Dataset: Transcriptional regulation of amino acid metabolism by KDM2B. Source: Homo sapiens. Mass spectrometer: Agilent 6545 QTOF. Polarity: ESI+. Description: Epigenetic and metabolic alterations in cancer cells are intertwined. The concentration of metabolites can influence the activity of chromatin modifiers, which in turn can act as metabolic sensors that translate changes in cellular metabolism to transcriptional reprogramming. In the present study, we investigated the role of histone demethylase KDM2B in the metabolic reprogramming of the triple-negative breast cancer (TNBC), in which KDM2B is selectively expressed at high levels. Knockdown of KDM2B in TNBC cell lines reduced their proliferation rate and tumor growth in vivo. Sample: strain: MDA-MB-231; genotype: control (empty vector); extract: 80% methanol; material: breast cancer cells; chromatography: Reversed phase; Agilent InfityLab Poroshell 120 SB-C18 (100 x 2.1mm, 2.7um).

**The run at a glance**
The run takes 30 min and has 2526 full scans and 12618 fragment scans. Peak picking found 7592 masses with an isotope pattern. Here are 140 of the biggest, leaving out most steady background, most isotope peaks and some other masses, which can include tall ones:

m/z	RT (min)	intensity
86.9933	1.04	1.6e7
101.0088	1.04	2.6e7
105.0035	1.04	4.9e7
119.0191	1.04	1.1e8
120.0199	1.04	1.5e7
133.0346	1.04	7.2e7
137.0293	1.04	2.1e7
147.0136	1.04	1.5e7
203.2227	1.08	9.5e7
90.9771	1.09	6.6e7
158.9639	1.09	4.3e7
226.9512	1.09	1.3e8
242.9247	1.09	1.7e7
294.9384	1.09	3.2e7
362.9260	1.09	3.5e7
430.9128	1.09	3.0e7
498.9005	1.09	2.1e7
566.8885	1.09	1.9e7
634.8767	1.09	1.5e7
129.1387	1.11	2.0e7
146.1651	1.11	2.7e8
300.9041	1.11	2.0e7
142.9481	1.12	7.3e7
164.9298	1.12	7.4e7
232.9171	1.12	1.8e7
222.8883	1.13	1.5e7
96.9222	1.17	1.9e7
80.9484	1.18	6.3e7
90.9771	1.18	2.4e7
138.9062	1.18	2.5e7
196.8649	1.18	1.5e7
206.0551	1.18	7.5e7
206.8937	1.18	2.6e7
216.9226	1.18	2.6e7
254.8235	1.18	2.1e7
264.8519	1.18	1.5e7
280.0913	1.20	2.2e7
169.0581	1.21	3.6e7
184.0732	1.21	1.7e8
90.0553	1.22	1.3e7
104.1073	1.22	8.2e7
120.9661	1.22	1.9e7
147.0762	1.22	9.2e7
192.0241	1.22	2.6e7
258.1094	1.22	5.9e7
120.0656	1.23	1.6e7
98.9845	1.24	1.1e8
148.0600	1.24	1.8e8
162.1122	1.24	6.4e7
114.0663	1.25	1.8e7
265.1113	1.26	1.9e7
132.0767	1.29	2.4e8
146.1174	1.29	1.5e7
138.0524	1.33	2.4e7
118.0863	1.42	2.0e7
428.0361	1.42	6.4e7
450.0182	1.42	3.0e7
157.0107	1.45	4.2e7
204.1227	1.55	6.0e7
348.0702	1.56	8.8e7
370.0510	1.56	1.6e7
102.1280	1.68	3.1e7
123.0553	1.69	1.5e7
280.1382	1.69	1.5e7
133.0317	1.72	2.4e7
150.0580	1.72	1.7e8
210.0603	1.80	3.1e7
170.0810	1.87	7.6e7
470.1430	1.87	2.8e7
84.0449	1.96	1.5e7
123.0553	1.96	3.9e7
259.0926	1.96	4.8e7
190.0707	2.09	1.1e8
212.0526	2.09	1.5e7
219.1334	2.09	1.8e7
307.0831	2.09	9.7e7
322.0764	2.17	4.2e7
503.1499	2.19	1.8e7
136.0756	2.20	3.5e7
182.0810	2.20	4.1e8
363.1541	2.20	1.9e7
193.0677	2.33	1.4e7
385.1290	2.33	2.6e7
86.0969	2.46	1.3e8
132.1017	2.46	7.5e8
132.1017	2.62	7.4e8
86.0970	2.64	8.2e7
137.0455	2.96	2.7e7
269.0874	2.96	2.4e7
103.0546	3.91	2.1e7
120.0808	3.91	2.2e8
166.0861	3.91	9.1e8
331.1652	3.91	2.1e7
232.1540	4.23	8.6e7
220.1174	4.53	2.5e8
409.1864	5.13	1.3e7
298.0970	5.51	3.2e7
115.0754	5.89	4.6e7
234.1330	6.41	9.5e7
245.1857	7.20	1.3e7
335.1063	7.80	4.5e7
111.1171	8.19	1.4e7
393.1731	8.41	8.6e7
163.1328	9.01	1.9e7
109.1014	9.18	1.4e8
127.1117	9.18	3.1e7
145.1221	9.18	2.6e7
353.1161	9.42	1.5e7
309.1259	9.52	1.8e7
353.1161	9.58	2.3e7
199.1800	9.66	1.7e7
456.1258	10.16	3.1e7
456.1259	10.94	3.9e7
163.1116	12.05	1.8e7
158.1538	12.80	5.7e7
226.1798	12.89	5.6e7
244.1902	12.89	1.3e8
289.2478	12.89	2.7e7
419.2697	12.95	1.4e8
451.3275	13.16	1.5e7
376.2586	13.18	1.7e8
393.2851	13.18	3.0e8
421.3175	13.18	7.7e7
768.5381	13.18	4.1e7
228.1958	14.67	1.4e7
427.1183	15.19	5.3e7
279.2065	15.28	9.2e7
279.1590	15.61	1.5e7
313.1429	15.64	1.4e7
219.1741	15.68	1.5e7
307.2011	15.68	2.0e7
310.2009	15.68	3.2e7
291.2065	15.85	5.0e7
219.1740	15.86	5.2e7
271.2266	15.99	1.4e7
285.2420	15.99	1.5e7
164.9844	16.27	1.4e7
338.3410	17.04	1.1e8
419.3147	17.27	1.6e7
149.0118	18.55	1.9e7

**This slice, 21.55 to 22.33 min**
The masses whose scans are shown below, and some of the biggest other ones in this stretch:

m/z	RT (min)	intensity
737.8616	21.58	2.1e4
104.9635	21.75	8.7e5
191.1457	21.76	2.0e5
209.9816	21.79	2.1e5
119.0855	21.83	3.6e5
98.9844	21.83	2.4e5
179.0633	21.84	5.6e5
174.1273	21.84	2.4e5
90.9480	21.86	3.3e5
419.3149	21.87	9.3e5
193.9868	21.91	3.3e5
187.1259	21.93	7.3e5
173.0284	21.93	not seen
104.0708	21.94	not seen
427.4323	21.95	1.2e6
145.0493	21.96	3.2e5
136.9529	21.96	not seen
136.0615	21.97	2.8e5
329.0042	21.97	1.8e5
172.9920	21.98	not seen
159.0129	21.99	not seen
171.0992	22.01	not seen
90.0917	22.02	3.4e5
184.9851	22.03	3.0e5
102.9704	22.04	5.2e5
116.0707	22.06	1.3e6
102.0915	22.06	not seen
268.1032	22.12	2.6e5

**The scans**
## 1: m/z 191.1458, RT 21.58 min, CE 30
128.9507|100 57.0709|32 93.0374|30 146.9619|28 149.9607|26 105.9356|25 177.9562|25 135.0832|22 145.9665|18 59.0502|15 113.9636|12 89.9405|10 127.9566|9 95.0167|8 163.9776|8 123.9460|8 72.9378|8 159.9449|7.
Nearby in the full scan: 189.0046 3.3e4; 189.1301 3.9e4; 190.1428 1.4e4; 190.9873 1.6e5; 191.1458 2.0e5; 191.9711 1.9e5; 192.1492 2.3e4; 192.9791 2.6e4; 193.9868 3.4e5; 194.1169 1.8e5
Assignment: Tentative composition C10H23OS+. This spectrum alone may not be enough to confirm it. Much of the strong signal is not assigned to this ion.

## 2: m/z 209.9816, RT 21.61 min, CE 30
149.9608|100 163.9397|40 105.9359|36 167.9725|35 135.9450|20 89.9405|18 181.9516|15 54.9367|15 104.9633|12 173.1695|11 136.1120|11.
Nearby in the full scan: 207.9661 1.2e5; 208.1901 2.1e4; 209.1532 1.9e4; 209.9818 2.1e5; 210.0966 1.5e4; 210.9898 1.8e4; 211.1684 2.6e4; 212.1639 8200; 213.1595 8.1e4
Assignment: Reads as inorganic or metal-containing ion. (p = 0.80)

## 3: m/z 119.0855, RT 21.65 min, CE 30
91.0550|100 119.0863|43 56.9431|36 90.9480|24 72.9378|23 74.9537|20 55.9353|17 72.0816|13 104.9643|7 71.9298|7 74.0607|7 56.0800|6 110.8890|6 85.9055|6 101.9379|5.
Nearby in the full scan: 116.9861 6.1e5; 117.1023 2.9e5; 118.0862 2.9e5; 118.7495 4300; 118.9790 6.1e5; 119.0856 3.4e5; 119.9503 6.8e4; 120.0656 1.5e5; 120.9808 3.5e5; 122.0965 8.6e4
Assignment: Composition C9H11+; not identified further. May be an in-source fragment. The spectrum may be mixed.

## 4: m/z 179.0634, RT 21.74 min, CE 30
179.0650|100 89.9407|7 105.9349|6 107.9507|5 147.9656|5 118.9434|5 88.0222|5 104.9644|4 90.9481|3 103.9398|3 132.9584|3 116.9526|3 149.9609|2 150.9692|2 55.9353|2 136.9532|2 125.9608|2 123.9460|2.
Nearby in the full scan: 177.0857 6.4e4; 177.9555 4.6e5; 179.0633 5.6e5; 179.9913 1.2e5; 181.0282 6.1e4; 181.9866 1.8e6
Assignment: Reads as inorganic or metal-containing ion. (p = 0.80)

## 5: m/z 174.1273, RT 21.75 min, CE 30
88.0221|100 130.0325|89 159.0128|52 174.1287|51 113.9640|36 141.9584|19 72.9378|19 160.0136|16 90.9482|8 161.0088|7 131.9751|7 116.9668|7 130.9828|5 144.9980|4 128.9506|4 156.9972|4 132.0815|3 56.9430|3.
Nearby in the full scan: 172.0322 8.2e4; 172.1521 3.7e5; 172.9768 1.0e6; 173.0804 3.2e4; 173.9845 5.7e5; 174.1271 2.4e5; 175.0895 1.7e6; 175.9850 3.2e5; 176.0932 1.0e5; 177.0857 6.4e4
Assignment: Tentative composition C12H16N+. This spectrum alone may not be enough to confirm it. Much of the strong signal is not assigned to this ion. The spectrum may be mixed.

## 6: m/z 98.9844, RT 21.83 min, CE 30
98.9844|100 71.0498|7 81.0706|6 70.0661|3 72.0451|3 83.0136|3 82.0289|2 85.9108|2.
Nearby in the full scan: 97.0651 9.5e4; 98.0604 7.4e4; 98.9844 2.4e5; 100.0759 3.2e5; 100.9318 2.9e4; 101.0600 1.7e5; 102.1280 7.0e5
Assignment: No formula scored well. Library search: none.

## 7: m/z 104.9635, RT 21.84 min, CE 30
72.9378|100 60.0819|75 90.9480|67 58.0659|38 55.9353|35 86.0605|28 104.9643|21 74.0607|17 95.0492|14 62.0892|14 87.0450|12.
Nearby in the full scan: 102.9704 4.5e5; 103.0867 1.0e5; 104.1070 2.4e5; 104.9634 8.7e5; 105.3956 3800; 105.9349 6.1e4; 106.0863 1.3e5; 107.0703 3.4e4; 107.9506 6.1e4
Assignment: Probably not a sample metabolite as such: iron adduct ion, FeCH5O2+. (p = 0.97)

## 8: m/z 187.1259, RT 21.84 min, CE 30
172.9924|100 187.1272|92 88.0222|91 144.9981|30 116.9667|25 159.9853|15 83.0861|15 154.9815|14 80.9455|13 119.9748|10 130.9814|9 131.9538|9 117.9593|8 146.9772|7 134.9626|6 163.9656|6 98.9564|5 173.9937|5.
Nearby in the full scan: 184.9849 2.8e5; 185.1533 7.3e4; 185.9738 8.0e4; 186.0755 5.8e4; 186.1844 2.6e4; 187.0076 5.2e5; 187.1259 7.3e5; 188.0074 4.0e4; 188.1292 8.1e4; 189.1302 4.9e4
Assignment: C9H19N2S+; most likely C9H18N2S as [M+H]+. No structure assigned.

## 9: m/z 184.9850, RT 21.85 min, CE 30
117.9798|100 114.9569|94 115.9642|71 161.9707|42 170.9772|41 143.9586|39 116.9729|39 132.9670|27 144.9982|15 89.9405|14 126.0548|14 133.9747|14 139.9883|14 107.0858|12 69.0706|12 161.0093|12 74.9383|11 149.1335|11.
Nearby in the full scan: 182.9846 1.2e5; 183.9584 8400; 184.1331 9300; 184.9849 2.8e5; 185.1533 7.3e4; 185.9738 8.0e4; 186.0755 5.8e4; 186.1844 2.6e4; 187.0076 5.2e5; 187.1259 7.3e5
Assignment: Reads as inorganic or metal-containing ion. (p = 0.80)

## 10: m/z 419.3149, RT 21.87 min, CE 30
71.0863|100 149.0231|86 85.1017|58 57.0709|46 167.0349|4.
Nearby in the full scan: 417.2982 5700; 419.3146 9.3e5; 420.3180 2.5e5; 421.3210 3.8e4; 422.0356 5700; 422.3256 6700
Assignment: By mass alone: 85.1017 C6H13+, 71.0863 C5H11+. No formula scored well. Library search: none.

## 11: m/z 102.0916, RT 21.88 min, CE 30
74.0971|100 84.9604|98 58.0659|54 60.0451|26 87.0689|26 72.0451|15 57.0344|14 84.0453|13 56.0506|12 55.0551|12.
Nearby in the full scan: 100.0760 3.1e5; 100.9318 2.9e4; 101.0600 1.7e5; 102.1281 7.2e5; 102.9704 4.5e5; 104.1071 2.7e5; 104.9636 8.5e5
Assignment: Tentative composition C5H12NO+. (p = 0.84).
Annotated peaks:
- 74.0971 C4H12N+ (CO lost)
- 72.0451 C3H6NO+ (C2H6 lost)
- 60.0451 C2H6NO+ (C3H6 lost)
- 58.0659 C3H8N+ (C2H4O lost)
- 57.0344 C3H5O+ (C2H7N lost)
- 56.0506 C3H6N+ (C2H6O lost)
- 55.0551 C4H7+ (CH5NO lost)

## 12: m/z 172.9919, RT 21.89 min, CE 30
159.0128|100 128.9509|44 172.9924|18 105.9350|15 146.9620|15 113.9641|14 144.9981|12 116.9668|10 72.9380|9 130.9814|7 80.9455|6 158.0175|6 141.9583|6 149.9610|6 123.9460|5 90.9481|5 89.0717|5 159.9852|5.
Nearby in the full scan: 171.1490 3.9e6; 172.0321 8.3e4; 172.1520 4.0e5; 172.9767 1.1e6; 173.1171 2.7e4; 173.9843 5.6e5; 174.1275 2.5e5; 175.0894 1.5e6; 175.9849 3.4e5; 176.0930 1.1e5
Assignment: Reads as inorganic or metal-containing ion. (p = 0.80)

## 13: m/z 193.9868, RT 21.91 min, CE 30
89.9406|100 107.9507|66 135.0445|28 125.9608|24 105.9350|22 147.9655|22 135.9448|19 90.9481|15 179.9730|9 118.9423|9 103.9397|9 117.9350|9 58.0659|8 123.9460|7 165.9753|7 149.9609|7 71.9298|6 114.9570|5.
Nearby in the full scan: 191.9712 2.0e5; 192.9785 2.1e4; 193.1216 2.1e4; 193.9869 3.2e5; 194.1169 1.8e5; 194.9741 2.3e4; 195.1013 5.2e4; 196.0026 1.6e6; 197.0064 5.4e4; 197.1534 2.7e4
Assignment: Reads as inorganic or metal-containing ion. (p = 0.80)

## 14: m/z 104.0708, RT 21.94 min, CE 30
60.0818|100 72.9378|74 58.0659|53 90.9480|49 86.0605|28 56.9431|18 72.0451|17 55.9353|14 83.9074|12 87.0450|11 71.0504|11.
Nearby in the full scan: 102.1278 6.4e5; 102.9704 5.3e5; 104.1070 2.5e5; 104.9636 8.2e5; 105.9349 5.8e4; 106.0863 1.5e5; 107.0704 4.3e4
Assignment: Tentative composition C4H10NO2+. Another ion of the same compound would help confirm this. (p = 0.83).
Annotated peaks:
- 87.0450 C4H7O2+ (NH3 lost)
- 86.0605 C4H8NO+ (H2O lost)
- 72.0451 C3H6NO+ (CH4O lost)
- 60.0818 C3H10N+ (CO2 lost)
- 58.0659 C3H8N+ (CH2O2 lost)

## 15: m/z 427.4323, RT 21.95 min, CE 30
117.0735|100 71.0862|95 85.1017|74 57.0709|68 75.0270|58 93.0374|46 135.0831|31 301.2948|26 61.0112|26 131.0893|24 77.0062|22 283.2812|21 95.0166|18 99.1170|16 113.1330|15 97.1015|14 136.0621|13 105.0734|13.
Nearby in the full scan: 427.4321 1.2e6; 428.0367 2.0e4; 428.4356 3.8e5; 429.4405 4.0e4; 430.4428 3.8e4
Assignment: By mass alone: 136.0621 C5H6N5+, 113.1330 C8H17+, 99.1170 C7H15+, 97.1015 C7H13+, 85.1017 C6H13+, 71.0862 C5H11+. No formula scored well. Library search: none.

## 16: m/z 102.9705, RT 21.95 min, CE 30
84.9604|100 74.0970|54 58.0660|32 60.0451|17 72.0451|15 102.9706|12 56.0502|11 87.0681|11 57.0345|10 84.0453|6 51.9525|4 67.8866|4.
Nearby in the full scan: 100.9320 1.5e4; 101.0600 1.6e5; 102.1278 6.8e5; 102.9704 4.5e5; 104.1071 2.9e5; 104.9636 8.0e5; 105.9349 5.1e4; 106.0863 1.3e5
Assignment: Mass differences fit H2O to 84.9604. No formula scored well. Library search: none.

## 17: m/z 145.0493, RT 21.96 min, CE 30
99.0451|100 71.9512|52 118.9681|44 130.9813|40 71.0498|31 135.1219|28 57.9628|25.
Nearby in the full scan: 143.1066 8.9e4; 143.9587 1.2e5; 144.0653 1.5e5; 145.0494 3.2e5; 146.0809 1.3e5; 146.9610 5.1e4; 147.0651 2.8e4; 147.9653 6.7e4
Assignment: Composition C6H9O4+; not identified further. Much of the strong signal is not assigned to this ion.

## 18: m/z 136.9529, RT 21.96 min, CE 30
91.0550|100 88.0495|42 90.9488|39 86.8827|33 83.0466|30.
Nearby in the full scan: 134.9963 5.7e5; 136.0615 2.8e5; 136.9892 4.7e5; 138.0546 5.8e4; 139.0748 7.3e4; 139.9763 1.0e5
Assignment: Probably not a sample metabolite as such: iron adduct ion, FeCH5O4+. This scan alone may not settle the call. (p = 0.93)

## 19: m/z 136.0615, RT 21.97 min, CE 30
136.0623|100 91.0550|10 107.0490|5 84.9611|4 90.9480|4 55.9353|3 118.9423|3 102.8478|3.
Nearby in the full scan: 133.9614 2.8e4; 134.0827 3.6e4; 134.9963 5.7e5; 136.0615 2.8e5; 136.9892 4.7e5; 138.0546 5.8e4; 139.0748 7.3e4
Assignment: Tentative composition C5H6N5+. May be an in-source fragment.

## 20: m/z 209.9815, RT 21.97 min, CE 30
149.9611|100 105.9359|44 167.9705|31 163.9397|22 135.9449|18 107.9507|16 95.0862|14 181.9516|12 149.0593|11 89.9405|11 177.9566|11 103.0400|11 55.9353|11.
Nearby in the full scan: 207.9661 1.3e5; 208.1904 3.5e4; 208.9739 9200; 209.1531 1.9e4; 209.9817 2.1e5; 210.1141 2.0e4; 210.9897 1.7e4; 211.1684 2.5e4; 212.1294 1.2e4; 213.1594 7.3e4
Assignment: Reads as inorganic or metal-containing ion. (p = 0.80)

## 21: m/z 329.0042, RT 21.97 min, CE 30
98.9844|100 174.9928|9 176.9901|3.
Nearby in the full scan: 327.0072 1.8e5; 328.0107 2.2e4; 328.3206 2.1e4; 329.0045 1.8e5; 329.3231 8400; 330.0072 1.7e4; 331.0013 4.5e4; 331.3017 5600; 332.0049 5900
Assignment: Tentative composition C9H19Cl3O4P+. The selected precursor is its M+2 isotope peak. (p = 0.72)

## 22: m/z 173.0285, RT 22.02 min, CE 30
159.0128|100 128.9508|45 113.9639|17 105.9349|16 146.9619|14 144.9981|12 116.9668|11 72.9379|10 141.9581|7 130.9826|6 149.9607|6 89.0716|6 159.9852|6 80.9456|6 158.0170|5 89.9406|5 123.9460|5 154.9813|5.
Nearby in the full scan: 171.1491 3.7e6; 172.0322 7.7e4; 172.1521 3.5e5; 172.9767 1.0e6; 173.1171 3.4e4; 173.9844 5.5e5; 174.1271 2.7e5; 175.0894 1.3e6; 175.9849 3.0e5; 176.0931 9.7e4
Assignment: Reads as inorganic or metal-containing ion. (p = 0.80)

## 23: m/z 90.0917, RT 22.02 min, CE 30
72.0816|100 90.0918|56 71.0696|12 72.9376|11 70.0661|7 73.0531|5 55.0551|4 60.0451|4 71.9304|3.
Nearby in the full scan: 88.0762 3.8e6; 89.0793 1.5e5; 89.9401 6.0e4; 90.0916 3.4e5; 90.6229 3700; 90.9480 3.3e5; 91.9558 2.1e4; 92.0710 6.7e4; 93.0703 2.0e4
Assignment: C4H12NO+; most likely C4H11NO as [M+H]+. No structure assigned. (p = 0.79).
Annotated peaks:
- 90.0918 C4H12NO+ (precursor)
- 72.0816 C4H10N+ (H2O lost)
- 60.0451 C2H6NO+ (C2H6 lost)
- 55.0551 C4H7+ (H2O + NH3 lost)
Chance of each structure for C4H11NO [M+H]+:
- 0.34 Dimethylethanolamine, CN(C)CCO
- 0.04 2-(ethylamino)ethanol, CCNCCO
- 0.62 not listed

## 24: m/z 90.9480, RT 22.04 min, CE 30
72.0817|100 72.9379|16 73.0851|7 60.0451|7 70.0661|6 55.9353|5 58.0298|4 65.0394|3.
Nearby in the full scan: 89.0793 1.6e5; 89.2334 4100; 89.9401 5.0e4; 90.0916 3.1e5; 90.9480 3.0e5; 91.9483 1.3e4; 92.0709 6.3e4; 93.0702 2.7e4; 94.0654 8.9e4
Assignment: Mass differences fit H2O to 72.9379. No formula scored well. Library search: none.

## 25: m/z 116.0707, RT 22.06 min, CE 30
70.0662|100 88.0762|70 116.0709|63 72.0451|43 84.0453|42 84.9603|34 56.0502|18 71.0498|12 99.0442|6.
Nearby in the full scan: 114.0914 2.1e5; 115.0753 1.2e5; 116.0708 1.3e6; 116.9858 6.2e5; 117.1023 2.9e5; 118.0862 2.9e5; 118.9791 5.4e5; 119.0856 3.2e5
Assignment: C5H10NO2+; most likely C5H9NO2 as [M+H]+. No structure assigned. (p = 0.77).
Annotated peaks:
- 116.0709 C5H10NO2+ (precursor)
- 99.0442 C5H7O2+ (NH3 lost)
- 88.0762 C4H10NO+ (CO lost)
- 84.0453 C4H6NO+ (CH4O lost)
- 72.0451 C3H6NO+ (C2H4O lost)
- 71.0498 C4H7O+ (CH3NO lost)
- 70.0662 C4H8N+ (CH2O2 lost)
- 56.0502 C3H6N+ (C2H4O2 lost)

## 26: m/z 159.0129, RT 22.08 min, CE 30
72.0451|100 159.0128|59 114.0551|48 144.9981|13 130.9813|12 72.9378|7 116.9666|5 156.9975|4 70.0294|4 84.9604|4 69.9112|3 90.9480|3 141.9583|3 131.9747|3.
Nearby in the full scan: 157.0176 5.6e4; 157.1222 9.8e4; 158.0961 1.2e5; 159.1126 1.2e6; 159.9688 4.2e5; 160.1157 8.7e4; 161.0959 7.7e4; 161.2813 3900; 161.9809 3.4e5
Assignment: Reads as inorganic or metal-containing ion. This scan alone may not settle the call. (p = 0.78)

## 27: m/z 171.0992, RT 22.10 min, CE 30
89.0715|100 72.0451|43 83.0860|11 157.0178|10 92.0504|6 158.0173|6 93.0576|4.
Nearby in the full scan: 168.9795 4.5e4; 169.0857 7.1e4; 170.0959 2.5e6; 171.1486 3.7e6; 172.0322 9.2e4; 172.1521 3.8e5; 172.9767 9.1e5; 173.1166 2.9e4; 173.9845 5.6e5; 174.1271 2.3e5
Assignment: Composition C12H12N+; not identified further. The selected precursor is its M+1 isotope peak.

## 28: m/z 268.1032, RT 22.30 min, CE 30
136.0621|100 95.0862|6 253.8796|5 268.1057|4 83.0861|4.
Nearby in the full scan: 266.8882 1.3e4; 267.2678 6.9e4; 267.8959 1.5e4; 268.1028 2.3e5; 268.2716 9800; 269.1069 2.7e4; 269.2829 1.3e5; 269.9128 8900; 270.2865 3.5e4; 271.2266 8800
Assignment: [M+H]+ of C10H13N5O4; best candidate, uncertain: Adenosine, Nc1ncnc2c1ncn2C1OC(CO)C(O)C1O. (p = 0.54). Likely class: Purine nucleosides.
Annotated peaks:
- 268.1057 C10H14N5O4+ (precursor)
- 136.0621 C5H6N5+
- 95.0862 C7H11+
Chance of each structure for C10H13N5O4 [M+H]+:
- 0.54 Adenosine, Nc1ncnc2c1ncn2C1OC(CO)C(O)C1O
- 0.46 not listed

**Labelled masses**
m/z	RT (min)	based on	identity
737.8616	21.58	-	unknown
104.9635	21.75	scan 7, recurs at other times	probably an iron adduct ion (perhaps background, or a peak's tail)
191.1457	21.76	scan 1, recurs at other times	tentatively C10H23OS+ (the spectrum may be mixed) (perhaps background, or a peak's tail)
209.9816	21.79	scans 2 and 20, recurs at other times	probably an inorganic or metal-containing ion (perhaps background, or a peak's tail)
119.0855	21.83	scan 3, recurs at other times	probably C9H11+ (the spectrum may be mixed) (perhaps background, or a peak's tail)
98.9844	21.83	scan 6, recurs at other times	unknown (perhaps background, or a peak's tail)
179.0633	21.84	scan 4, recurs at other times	probably an inorganic or metal-containing ion (perhaps background, or a peak's tail)
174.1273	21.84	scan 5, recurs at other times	tentatively C12H16N+ (the spectrum may be mixed) (perhaps background, or a peak's tail)
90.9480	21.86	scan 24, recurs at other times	unknown (perhaps background, or a peak's tail)
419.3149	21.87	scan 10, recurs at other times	unknown (perhaps background, or a peak's tail)
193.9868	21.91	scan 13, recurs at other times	probably an inorganic or metal-containing ion (perhaps background, or a peak's tail)
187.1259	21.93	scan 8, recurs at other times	probably C9H18N2S [M+H]+ (perhaps background, or a peak's tail)
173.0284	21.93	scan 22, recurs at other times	probably an inorganic or metal-containing ion (not in the survey scan, so doubtful) (perhaps background, or a peak's tail)
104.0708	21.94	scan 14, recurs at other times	tentatively C4H10NO2+ (not in the survey scan, so doubtful) (perhaps background, or a peak's tail)
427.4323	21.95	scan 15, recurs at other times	unknown (perhaps background, or a peak's tail)
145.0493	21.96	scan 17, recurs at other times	probably C6H9O4+ (the spectrum may be mixed) (perhaps background, or a peak's tail)
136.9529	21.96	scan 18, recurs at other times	probably an iron adduct ion (not in the survey scan, so doubtful) (perhaps background, or a peak's tail)
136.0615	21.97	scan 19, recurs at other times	tentatively C5H6N5+ (perhaps background, or a peak's tail)
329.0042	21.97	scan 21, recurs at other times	perhaps an isotope peak of C9H19Cl3O4P+ (perhaps background, or a peak's tail)
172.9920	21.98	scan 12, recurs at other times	probably an inorganic or metal-containing ion (not in the survey scan, so doubtful) (perhaps background, or a peak's tail)
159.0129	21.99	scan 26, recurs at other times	probably an inorganic or metal-containing ion (not in the survey scan, so doubtful) (perhaps background, or a peak's tail)
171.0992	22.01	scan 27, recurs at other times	perhaps an isotope peak of C12H12N+ (not in the survey scan, so doubtful) (perhaps background, or a peak's tail)
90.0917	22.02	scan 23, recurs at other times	probably C4H11NO [M+H]+ (perhaps background, or a peak's tail)
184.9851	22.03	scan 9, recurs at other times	probably an inorganic or metal-containing ion (perhaps background, or a peak's tail)
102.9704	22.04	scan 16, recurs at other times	unknown (perhaps background, or a peak's tail)
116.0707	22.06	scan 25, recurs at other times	probably C5H9NO2 [M+H]+ (perhaps background, or a peak's tail)
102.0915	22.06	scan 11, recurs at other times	tentatively C5H12NO+ (not in the survey scan, so doubtful) (perhaps background, or a peak's tail)
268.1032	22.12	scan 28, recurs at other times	tentatively Adenosine, C10H13N5O4 [M+H]+ (perhaps background, or a peak's tail)